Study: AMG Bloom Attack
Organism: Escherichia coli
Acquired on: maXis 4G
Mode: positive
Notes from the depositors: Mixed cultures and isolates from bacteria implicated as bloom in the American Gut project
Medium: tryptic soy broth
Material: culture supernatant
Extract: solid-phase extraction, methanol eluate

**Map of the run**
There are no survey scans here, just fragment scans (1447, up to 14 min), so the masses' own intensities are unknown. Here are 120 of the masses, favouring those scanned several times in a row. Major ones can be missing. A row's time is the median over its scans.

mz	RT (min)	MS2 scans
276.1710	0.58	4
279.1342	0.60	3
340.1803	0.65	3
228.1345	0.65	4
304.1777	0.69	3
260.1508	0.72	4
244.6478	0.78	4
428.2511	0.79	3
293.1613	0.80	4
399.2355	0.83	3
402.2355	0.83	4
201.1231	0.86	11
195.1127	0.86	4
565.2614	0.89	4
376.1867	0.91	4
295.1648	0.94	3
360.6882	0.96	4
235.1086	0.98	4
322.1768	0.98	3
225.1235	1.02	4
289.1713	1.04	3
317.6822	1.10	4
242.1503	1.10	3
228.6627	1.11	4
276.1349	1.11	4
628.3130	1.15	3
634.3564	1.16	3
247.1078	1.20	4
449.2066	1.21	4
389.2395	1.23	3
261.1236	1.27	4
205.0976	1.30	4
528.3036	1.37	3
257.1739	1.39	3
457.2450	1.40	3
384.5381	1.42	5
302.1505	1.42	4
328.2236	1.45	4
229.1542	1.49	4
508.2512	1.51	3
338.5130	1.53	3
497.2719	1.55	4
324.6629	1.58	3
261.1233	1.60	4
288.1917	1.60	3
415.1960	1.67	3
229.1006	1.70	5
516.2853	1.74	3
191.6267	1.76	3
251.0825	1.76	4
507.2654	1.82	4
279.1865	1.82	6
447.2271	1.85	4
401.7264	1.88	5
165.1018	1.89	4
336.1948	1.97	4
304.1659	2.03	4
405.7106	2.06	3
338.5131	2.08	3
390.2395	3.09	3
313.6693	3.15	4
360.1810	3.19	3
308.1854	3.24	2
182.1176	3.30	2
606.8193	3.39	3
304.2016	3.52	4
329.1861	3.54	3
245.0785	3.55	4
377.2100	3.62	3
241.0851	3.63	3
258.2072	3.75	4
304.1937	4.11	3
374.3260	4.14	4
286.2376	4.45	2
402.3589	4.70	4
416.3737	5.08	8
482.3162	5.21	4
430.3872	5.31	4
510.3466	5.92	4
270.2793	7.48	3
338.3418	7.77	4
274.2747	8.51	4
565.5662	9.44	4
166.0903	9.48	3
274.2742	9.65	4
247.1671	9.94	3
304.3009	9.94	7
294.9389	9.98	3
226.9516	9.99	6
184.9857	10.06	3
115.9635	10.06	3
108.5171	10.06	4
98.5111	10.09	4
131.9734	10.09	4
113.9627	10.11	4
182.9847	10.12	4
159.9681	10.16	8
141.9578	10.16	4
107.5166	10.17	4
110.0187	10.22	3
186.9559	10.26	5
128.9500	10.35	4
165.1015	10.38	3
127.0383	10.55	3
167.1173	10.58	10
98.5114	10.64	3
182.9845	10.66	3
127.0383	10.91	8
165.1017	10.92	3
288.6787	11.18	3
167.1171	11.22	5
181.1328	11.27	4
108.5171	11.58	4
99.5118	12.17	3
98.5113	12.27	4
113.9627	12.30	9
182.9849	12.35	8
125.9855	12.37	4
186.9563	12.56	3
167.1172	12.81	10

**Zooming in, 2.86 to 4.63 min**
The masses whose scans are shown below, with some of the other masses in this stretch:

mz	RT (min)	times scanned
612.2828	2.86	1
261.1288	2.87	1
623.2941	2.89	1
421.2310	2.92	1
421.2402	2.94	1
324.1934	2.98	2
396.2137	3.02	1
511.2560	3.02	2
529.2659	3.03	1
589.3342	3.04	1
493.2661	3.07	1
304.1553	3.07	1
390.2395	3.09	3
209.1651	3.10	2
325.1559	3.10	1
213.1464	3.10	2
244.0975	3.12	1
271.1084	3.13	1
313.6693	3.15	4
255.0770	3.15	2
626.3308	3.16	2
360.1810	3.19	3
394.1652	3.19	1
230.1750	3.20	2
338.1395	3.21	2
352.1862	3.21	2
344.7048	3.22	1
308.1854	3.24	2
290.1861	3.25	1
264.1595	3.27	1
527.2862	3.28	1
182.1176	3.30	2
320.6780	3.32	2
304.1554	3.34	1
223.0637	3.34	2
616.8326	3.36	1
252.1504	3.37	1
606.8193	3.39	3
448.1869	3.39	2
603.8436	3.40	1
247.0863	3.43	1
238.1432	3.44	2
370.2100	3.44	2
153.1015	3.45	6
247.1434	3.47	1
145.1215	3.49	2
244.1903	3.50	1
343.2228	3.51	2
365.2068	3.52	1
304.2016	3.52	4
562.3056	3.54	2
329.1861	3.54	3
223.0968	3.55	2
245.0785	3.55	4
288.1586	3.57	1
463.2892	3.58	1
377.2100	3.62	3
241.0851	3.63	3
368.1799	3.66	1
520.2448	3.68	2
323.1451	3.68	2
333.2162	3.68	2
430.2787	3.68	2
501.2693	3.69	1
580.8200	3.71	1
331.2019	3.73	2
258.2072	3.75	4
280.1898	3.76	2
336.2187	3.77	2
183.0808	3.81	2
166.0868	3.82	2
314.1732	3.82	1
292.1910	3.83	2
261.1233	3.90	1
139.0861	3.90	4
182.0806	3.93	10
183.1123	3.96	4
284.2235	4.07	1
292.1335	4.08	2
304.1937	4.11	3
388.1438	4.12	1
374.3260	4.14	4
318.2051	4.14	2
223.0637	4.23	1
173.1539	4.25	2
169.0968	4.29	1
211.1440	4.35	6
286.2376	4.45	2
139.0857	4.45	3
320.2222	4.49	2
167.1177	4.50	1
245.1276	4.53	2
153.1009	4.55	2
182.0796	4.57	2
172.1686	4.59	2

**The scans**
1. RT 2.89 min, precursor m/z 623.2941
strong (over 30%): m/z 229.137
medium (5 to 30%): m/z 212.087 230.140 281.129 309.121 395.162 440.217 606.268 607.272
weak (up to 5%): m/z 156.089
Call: Precursor loses NH3 to 606.268. Ranked ion formulas (unconfirmed): C30H47N4O6S2+ 0.13. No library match.

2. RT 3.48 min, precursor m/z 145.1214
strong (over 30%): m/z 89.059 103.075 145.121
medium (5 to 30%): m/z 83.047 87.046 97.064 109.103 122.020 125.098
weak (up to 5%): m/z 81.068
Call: Likely formula C8H16O2 ([M+H]+, ion C8H17O2+). A better scan would help confirm this.
Assigned peaks: m/z 145.121 C8H17O2+ precursor; m/z 103.075 C5H11O2+ (C3H6 lost); m/z 97.064 C6H9O+; m/z 83.047 C5H7O+; m/z 81.068 C6H9+
Structure candidates for C8H16O2 [M+H]+, most likely first: octanoate, CCCCCCCC(=O)O, p=41%; 6-Methylheptanoic acid, CC(C)CCCCC(=O)O, p=8%; Methyl heptanoate, CCCCCCC(=O)OC, p=5%; 2-Methylheptanoic acid, CCCCCC(C)C(=O)O, p=4%; 5-Methylheptanoic acid, CCC(C)CCCC(=O)O, p=4%; other, p=38%

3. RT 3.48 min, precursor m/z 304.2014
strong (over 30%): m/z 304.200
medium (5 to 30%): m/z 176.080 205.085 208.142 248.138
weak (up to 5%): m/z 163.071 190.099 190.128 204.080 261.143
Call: Best ion formula, uncertain: C17H26N3O2+. A better scan would help confirm this.
Assigned peaks: m/z 304.200 C17H26N3O2+ precursor; m/z 248.138 C13H18N3O2+ (C4H8 lost); m/z 208.142 C11H18N3O+ (C6H8O lost); m/z 176.080 C9H10N3O+
Structure candidates for C17H25N3O2 [M+H]+, most likely first: CCCCN(C=O)c1c(CC)nc2c(OCCC)cccn12, p=24%; other, p=76%

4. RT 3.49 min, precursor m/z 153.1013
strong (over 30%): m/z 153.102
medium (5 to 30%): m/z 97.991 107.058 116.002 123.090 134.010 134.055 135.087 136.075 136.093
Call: Ion formula C8H13N2O+; adduct and structure open. A better scan would help confirm this.

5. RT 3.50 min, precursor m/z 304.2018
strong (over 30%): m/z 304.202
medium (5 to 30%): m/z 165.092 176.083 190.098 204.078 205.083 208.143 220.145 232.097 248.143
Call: Best ion formula, uncertain: C17H26N3O2+. A better scan would help confirm this.
Assigned peaks: m/z 304.202 C17H26N3O2+ precursor; m/z 208.143 C11H18N3O+ (C6H8O lost); m/z 190.098 C10H12N3O+

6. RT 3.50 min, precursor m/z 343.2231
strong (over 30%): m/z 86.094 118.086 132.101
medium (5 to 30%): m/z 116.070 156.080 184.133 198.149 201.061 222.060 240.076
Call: Best ion formula, uncertain: C17H31N2O5+. A better scan would help confirm this.
Assigned peaks: m/z 198.149 C11H20NO2+; m/z 184.133 C10H18NO2+; m/z 156.080 C11H10N+; m/z 132.101 C6H14NO2+; m/z 118.086 C5H12NO2+; m/z 116.070 C5H10NO2+

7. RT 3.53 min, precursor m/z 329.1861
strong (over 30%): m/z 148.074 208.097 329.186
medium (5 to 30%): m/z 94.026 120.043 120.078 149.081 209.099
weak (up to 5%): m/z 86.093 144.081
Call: Best ion formula, uncertain: C19H25N2O3+.
Assigned peaks: m/z 329.186 C19H25N2O3+ precursor; m/z 208.097 C11H14NO3+; m/z 148.074 C9H10NO+; m/z 120.043 C7H6NO+

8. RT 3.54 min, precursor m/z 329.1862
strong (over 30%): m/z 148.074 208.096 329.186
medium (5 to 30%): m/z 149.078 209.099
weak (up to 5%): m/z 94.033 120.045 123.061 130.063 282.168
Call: Best ion formula, uncertain: C19H25N2O3+.
Assigned peaks: m/z 329.186 C19H25N2O3+ precursor; m/z 208.096 C11H14NO3+; m/z 148.074 C9H10NO+

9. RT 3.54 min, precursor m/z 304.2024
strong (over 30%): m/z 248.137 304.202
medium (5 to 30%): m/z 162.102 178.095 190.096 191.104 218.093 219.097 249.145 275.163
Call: Likely formula C17H25N3O2 ([M+H]+, ion C17H26N3O2+). A better scan would help confirm this.
Assigned peaks: m/z 304.202 C17H26N3O2+ precursor; m/z 248.137 C13H18N3O2+ (C4H8 lost); m/z 218.093 C11H12N3O2+ (C6H14 lost); m/z 190.096 C10H12N3O+; m/z 178.095 C9H12N3O+; m/z 162.102 C9H12N3+

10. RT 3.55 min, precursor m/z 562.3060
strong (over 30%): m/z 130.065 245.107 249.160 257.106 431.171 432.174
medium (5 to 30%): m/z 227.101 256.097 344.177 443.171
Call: Small ions: 130.065 C9H8N+. Often a marker: 130.065 (indole methylene); isomers are possible. No confident formula. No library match.

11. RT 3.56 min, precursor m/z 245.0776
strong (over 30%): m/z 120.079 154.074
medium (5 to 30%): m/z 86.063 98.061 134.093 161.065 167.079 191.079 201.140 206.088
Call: Small ions: 98.061 C5H8NO+. Ranked ion formulas (unconfirmed): C9H13N2O6+ 0.15. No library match.

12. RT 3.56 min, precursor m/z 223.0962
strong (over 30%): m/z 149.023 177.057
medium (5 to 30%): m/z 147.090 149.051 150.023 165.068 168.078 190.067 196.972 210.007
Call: Likely formula C12H14O4 ([M+H]+, ion C12H15O4+). Much of the strong signal is not assigned to this ion.

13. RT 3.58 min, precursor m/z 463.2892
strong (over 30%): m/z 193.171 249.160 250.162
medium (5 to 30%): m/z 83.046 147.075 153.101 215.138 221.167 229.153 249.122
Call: Small ions: 147.075 C5H11N2O3+. No confident formula. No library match.

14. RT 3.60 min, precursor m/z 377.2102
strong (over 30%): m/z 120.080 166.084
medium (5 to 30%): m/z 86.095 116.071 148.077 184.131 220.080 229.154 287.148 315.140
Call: Small ions: 116.071 C5H10NO2+, 86.095 C5H12N+. No confident formula. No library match.

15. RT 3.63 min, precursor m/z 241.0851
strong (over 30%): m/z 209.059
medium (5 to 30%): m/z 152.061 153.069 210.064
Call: Likely formula C15H12O3 ([M+H]+, ion C15H13O3+). A better scan would help confirm this.
Assigned peaks: m/z 209.059 C14H9O2+ (CH4O lost); m/z 153.069 C12H9+ (C3H4O3 lost)
Structure candidates for C15H12O3 [M+H]+, most likely first: Methyl 2-benzoylbenzoate, COC(=O)c1ccccc1C(=O)c1ccccc1, p=35%; other, p=65%

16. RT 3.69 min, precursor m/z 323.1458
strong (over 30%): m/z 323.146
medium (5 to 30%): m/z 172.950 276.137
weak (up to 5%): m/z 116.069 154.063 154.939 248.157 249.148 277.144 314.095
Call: Small ions: 116.069 C5H10NO2+. No confident formula. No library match.

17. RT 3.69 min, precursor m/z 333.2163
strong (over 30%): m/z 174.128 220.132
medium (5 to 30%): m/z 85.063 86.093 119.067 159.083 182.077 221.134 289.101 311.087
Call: Likely formula C19H28N2O3 ([M+H]+, ion C19H29N2O3+). A better scan would help confirm this.
Assigned peaks: m/z 220.132 C13H18NO2+; m/z 174.128 C12H16N+; m/z 85.063 C5H9O+

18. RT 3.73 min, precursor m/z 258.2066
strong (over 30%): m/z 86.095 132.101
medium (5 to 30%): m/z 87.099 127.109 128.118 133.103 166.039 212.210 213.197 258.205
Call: Likely formula C14H27NO3 ([M+H]+, ion C14H28NO3+). A better scan would help confirm this.
Assigned peaks: m/z 258.205 C14H28NO3+ precursor; m/z 132.101 C6H14NO2+; m/z 86.095 C5H12N+

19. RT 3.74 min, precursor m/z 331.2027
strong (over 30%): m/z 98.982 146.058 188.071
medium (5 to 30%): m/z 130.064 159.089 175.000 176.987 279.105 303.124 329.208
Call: Ion formula C19H27N2O3+; adduct and structure open. A better scan would help confirm this. Much of the strong signal is not assigned to this ion.

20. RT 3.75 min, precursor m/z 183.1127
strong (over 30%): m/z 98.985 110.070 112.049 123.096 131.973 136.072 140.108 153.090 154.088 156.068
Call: Small ions: 140.108 C8H14NO+. No confident formula. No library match.

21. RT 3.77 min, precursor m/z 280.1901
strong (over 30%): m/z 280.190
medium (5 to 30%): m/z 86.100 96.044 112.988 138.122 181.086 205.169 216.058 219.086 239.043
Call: Appears at about the same time as scan 18, and together they fit one molecule, C14H27NO3, as [M+H]+ there and [M+Na]+ here. The ion is then C14H27NNaO3+.

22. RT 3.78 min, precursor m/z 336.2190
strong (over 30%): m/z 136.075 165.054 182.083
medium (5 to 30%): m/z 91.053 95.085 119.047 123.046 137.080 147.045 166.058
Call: Ion formula C19H30NO4+; adduct and structure open. A better scan would help confirm this.

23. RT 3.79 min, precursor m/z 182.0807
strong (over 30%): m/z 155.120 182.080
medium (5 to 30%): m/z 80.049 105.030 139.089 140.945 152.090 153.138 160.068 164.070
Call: Best ion formula, uncertain: C9H12NO3+. Possibly formed in the source.

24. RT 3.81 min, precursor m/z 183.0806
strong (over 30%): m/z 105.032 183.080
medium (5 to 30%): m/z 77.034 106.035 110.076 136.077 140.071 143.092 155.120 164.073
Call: Likely formula C13H10O ([M+H]+, ion C13H11O+).
Assigned peaks: m/z 183.080 C13H11O+ precursor; m/z 105.032 C7H5O+ (C6H6 lost)
Structure candidates for C13H10O [M+H]+, most likely first: Benzophenone, O=C(c1ccccc1)c1ccccc1, p=43%; other, p=57%

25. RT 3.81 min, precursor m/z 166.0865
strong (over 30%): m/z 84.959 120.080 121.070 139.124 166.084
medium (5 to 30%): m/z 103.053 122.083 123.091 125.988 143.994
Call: Likely formula C9H11NO2 ([M+H]+, ion C9H12NO2+). Much of the strong signal is not assigned to this ion.

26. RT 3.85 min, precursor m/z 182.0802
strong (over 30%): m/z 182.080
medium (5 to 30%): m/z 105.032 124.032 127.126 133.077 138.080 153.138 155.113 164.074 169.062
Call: Best ion formula, uncertain: C9H12NO3+. A better scan would help confirm this.

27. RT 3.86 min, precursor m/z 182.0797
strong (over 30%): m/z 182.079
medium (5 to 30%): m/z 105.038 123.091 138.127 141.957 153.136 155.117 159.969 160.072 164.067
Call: Ion formula C9H12NO3+; adduct and structure open. A better scan would help confirm this.

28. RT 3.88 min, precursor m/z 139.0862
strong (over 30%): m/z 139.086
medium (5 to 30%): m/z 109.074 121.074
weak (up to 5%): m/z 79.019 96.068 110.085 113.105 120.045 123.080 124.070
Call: Ion formula C7H11N2O+; adduct and structure open. A better scan would help confirm this.

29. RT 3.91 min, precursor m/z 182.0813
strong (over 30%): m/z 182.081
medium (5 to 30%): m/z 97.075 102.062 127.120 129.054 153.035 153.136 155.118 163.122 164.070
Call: Best ion formula, uncertain: C9H12NO3+.

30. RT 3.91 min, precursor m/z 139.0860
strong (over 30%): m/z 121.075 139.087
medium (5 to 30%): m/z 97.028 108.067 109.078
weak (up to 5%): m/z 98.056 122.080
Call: Likely formula C7H10N2O ([M+H]+, ion C7H11N2O+). A better scan would help confirm this.
Assigned peaks: m/z 139.087 C7H11N2O+ precursor; m/z 121.075 C7H9N2+ (H2O lost)

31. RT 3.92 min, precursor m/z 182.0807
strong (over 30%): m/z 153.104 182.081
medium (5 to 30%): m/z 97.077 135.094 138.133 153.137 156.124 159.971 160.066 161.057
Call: Best ion formula, uncertain: C9H12NO3+. A better scan would help confirm this.

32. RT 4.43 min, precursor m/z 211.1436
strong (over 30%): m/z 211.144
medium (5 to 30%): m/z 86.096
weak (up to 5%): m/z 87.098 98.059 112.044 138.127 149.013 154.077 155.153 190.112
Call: Best ion formula, uncertain: C11H19N2O2+.
Assigned peaks: m/z 211.144 C11H19N2O2+ precursor; m/z 155.153 C9H19N2+ (C2O2 lost); m/z 138.127 C9H16N+ (C2H3NO2 lost); m/z 98.059 C5H8NO+; m/z 86.096 C5H12N+
Structure candidates for C11H18N2O2 [M+H]+, most likely first: Cyclo(proline-leucine), CC(C)CC1NC(=O)C2CCCN2C1=O, p=10%; CCCCC1NC(=O)C2CCCN2C1=O, p=7%; other, p=83%

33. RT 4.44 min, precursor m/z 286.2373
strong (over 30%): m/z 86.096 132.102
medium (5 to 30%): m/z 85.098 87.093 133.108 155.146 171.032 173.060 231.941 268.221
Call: Likely formula C16H31NO3 ([M+H]+, ion C16H32NO3+). A better scan would help confirm this.
Assigned peaks: m/z 132.102 C6H14NO2+; m/z 86.096 C5H12N+
Structure candidates for C16H31NO3 [M+H]+, most likely first: Leu-C10:0, CCCCCCCCCC(=O)NC(CC(C)C)C(=O)O, p=17%; 2-(decanoylamino)-3-methylpentanoic acid, CCCCCCCCCC(=O)NC(C(=O)O)C(C)CC (in silico), p=3%; other, p=80%

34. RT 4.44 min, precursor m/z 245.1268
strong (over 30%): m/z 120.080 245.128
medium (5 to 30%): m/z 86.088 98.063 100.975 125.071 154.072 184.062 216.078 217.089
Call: Ion formula C14H17N2O2+; adduct and structure open. A better scan would help confirm this.

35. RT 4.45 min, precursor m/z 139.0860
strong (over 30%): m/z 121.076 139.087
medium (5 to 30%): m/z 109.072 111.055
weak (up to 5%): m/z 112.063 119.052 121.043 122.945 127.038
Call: Likely formula C7H10N2O ([M+H]+, ion C7H11N2O+). A better scan would help confirm this.
Assigned peaks: m/z 139.087 C7H11N2O+ precursor; m/z 121.076 C7H9N2+ (H2O lost); m/z 111.055 C5H7N2O+ (C2H4 lost)
Structure candidates for C7H10N2O [M+H]+, most likely first: 2-(3-methylpyrazin-2-yl)ethanol, Cc1nccnc1CCO, p=27%; 2-(6-methylpyrazin-2-yl)ethanol, Cc1cncc(CCO)n1, p=19%; 2-(5-methylpyrazin-2-yl)ethanol, Cc1cnc(CCO)cn1, p=4%; 3-(2-methyl-1H-imidazol-5-yl)prop-2-en-1-ol, Cc1ncc(C=CCO)[nH]1, p=3%; other, p=47%

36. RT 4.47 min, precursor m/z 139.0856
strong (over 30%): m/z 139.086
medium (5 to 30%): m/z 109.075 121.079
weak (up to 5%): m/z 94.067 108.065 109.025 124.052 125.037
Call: Ion formula C7H11N2O+; adduct and structure open. A better scan would help confirm this.

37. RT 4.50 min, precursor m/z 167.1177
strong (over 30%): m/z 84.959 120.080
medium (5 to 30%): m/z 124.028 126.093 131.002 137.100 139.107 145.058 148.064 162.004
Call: Best ion formula, uncertain: C9H15N2O+. A better scan would help confirm this.

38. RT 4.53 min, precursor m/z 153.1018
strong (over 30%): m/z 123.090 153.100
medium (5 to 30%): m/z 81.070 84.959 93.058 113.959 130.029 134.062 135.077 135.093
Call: Ion formula C8H13N2O+; adduct and structure open. A better scan would help confirm this.

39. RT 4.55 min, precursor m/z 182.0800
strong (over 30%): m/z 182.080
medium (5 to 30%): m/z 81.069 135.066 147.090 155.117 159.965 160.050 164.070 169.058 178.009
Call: Ion formula C9H12NO3+; adduct and structure open. A better scan would help confirm this.

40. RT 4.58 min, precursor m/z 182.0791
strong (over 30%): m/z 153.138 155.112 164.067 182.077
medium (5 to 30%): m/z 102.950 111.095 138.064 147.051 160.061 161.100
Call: Precursor loses H2O to 164.067. No confident formula. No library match.

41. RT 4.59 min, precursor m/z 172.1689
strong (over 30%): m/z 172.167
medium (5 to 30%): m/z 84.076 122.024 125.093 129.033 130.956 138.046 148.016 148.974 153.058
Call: Best ion formula, uncertain: C10H22NO+. A better scan would help confirm this.

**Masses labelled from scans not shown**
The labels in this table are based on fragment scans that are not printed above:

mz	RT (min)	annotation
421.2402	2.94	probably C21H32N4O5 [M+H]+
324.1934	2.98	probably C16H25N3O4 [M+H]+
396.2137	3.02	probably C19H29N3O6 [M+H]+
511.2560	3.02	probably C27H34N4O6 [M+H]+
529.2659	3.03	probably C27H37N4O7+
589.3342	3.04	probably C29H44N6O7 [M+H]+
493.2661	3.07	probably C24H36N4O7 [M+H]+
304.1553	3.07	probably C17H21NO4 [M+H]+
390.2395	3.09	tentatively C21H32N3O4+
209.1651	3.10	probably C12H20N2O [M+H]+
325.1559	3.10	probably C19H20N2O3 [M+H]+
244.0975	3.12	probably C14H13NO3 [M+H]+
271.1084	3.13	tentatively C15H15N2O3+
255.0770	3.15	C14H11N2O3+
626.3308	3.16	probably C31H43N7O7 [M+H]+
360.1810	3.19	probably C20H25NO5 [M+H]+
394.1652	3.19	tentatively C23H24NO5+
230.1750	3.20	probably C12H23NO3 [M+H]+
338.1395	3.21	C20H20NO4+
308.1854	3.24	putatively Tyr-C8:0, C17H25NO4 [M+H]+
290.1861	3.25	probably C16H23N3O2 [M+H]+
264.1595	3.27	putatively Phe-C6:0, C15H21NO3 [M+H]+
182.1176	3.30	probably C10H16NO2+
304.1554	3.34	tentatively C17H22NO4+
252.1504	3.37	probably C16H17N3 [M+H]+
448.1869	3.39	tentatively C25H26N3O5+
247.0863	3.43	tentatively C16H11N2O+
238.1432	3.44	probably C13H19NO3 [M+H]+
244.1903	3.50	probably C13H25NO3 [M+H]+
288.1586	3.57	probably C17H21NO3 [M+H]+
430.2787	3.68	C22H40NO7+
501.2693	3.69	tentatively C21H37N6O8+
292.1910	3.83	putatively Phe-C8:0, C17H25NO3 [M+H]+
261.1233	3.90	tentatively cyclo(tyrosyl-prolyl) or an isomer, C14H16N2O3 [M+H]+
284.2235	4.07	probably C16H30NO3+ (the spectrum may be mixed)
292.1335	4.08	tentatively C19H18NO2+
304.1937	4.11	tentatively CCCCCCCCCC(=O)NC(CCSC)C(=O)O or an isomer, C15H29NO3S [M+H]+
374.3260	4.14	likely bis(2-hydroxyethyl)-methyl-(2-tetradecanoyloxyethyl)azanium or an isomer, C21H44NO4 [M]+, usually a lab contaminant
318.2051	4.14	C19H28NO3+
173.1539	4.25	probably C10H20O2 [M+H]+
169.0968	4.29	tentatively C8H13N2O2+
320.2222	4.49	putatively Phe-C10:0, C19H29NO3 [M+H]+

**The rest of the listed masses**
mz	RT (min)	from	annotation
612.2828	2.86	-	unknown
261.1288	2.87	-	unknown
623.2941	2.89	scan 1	unknown
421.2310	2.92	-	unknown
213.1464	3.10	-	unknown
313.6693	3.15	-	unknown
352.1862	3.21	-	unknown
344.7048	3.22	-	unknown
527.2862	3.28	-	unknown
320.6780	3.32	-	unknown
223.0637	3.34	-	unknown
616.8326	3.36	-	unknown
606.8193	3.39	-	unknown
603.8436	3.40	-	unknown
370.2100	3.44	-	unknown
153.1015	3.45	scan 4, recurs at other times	probably C8H13N2O+ (perhaps background, or a peak's tail)
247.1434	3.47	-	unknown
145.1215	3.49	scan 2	probably C8H16O2 [M+H]+
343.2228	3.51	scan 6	tentatively C17H31N2O5+
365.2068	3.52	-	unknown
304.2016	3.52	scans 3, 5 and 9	probably C17H25N3O2 [M+H]+
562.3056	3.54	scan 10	unknown
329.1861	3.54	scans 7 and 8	tentatively C19H25N2O3+
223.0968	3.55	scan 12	probably C12H14O4 [M+H]+ (the spectrum may be mixed)
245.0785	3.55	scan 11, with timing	probably [M+Na]+ of the molecule that gives 223.0968 (C12H14O4)
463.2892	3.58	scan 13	unknown
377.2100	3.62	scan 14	unknown
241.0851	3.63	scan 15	probably C15H12O3 [M+H]+
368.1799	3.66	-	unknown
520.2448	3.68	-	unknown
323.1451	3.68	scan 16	unknown
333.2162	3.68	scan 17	probably C19H28N2O3 [M+H]+
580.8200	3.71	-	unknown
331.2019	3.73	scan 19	probably C19H27N2O3+ (the spectrum may be mixed)
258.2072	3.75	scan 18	probably C14H27NO3 [M+H]+
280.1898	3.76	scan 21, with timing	probably [M+Na]+ of the molecule that gives 258.2072 (C14H27NO3)
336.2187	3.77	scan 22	probably C19H30NO4+
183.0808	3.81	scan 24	probably C13H10O [M+H]+
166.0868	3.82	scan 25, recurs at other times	probably C9H11NO2 [M+H]+ (the spectrum may be mixed) (perhaps background, or a peak's tail)
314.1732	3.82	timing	probably [M+Na]+ of the molecule that gives 292.1910 (putatively Phe-C8:0)
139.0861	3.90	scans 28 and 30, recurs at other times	probably C7H10N2O [M+H]+ (perhaps background, or a peak's tail)
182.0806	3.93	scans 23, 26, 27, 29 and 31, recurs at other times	tentatively C9H12NO3+ (perhaps background, or a peak's tail)
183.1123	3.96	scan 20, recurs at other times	unknown (perhaps background, or a peak's tail)
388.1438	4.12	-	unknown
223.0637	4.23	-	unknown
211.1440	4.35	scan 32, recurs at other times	tentatively C11H19N2O2+ (perhaps background, or a peak's tail)
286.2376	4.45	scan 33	probably C16H31NO3 [M+H]+
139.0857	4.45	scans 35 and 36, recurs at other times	probably C7H10N2O [M+H]+ (perhaps background, or a peak's tail)
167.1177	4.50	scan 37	tentatively C9H15N2O+
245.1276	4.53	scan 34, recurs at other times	probably C14H17N2O2+ (perhaps background, or a peak's tail)
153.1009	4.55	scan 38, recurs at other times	probably C8H13N2O+ (perhaps background, or a peak's tail)
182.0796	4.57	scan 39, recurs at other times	probably C9H12NO3+ (perhaps background, or a peak's tail)
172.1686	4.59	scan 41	tentatively C10H22NO+

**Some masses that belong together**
- At 3.55 min, 2 masses probably come from one molecule, C12H14O4: 223.0968 [M+H]+ and 245.0785 [M+Na]+.
- At 3.75 min, 2 masses probably come from one molecule, C14H27NO3: 258.2072 [M+H]+ and 280.1898 [M+Na]+.
- At 3.83 min, 2 masses probably come from one molecule, putatively Phe-C8:0 (C17H25NO3): 292.1910 [M+H]+ and 314.1732 [M+Na]+.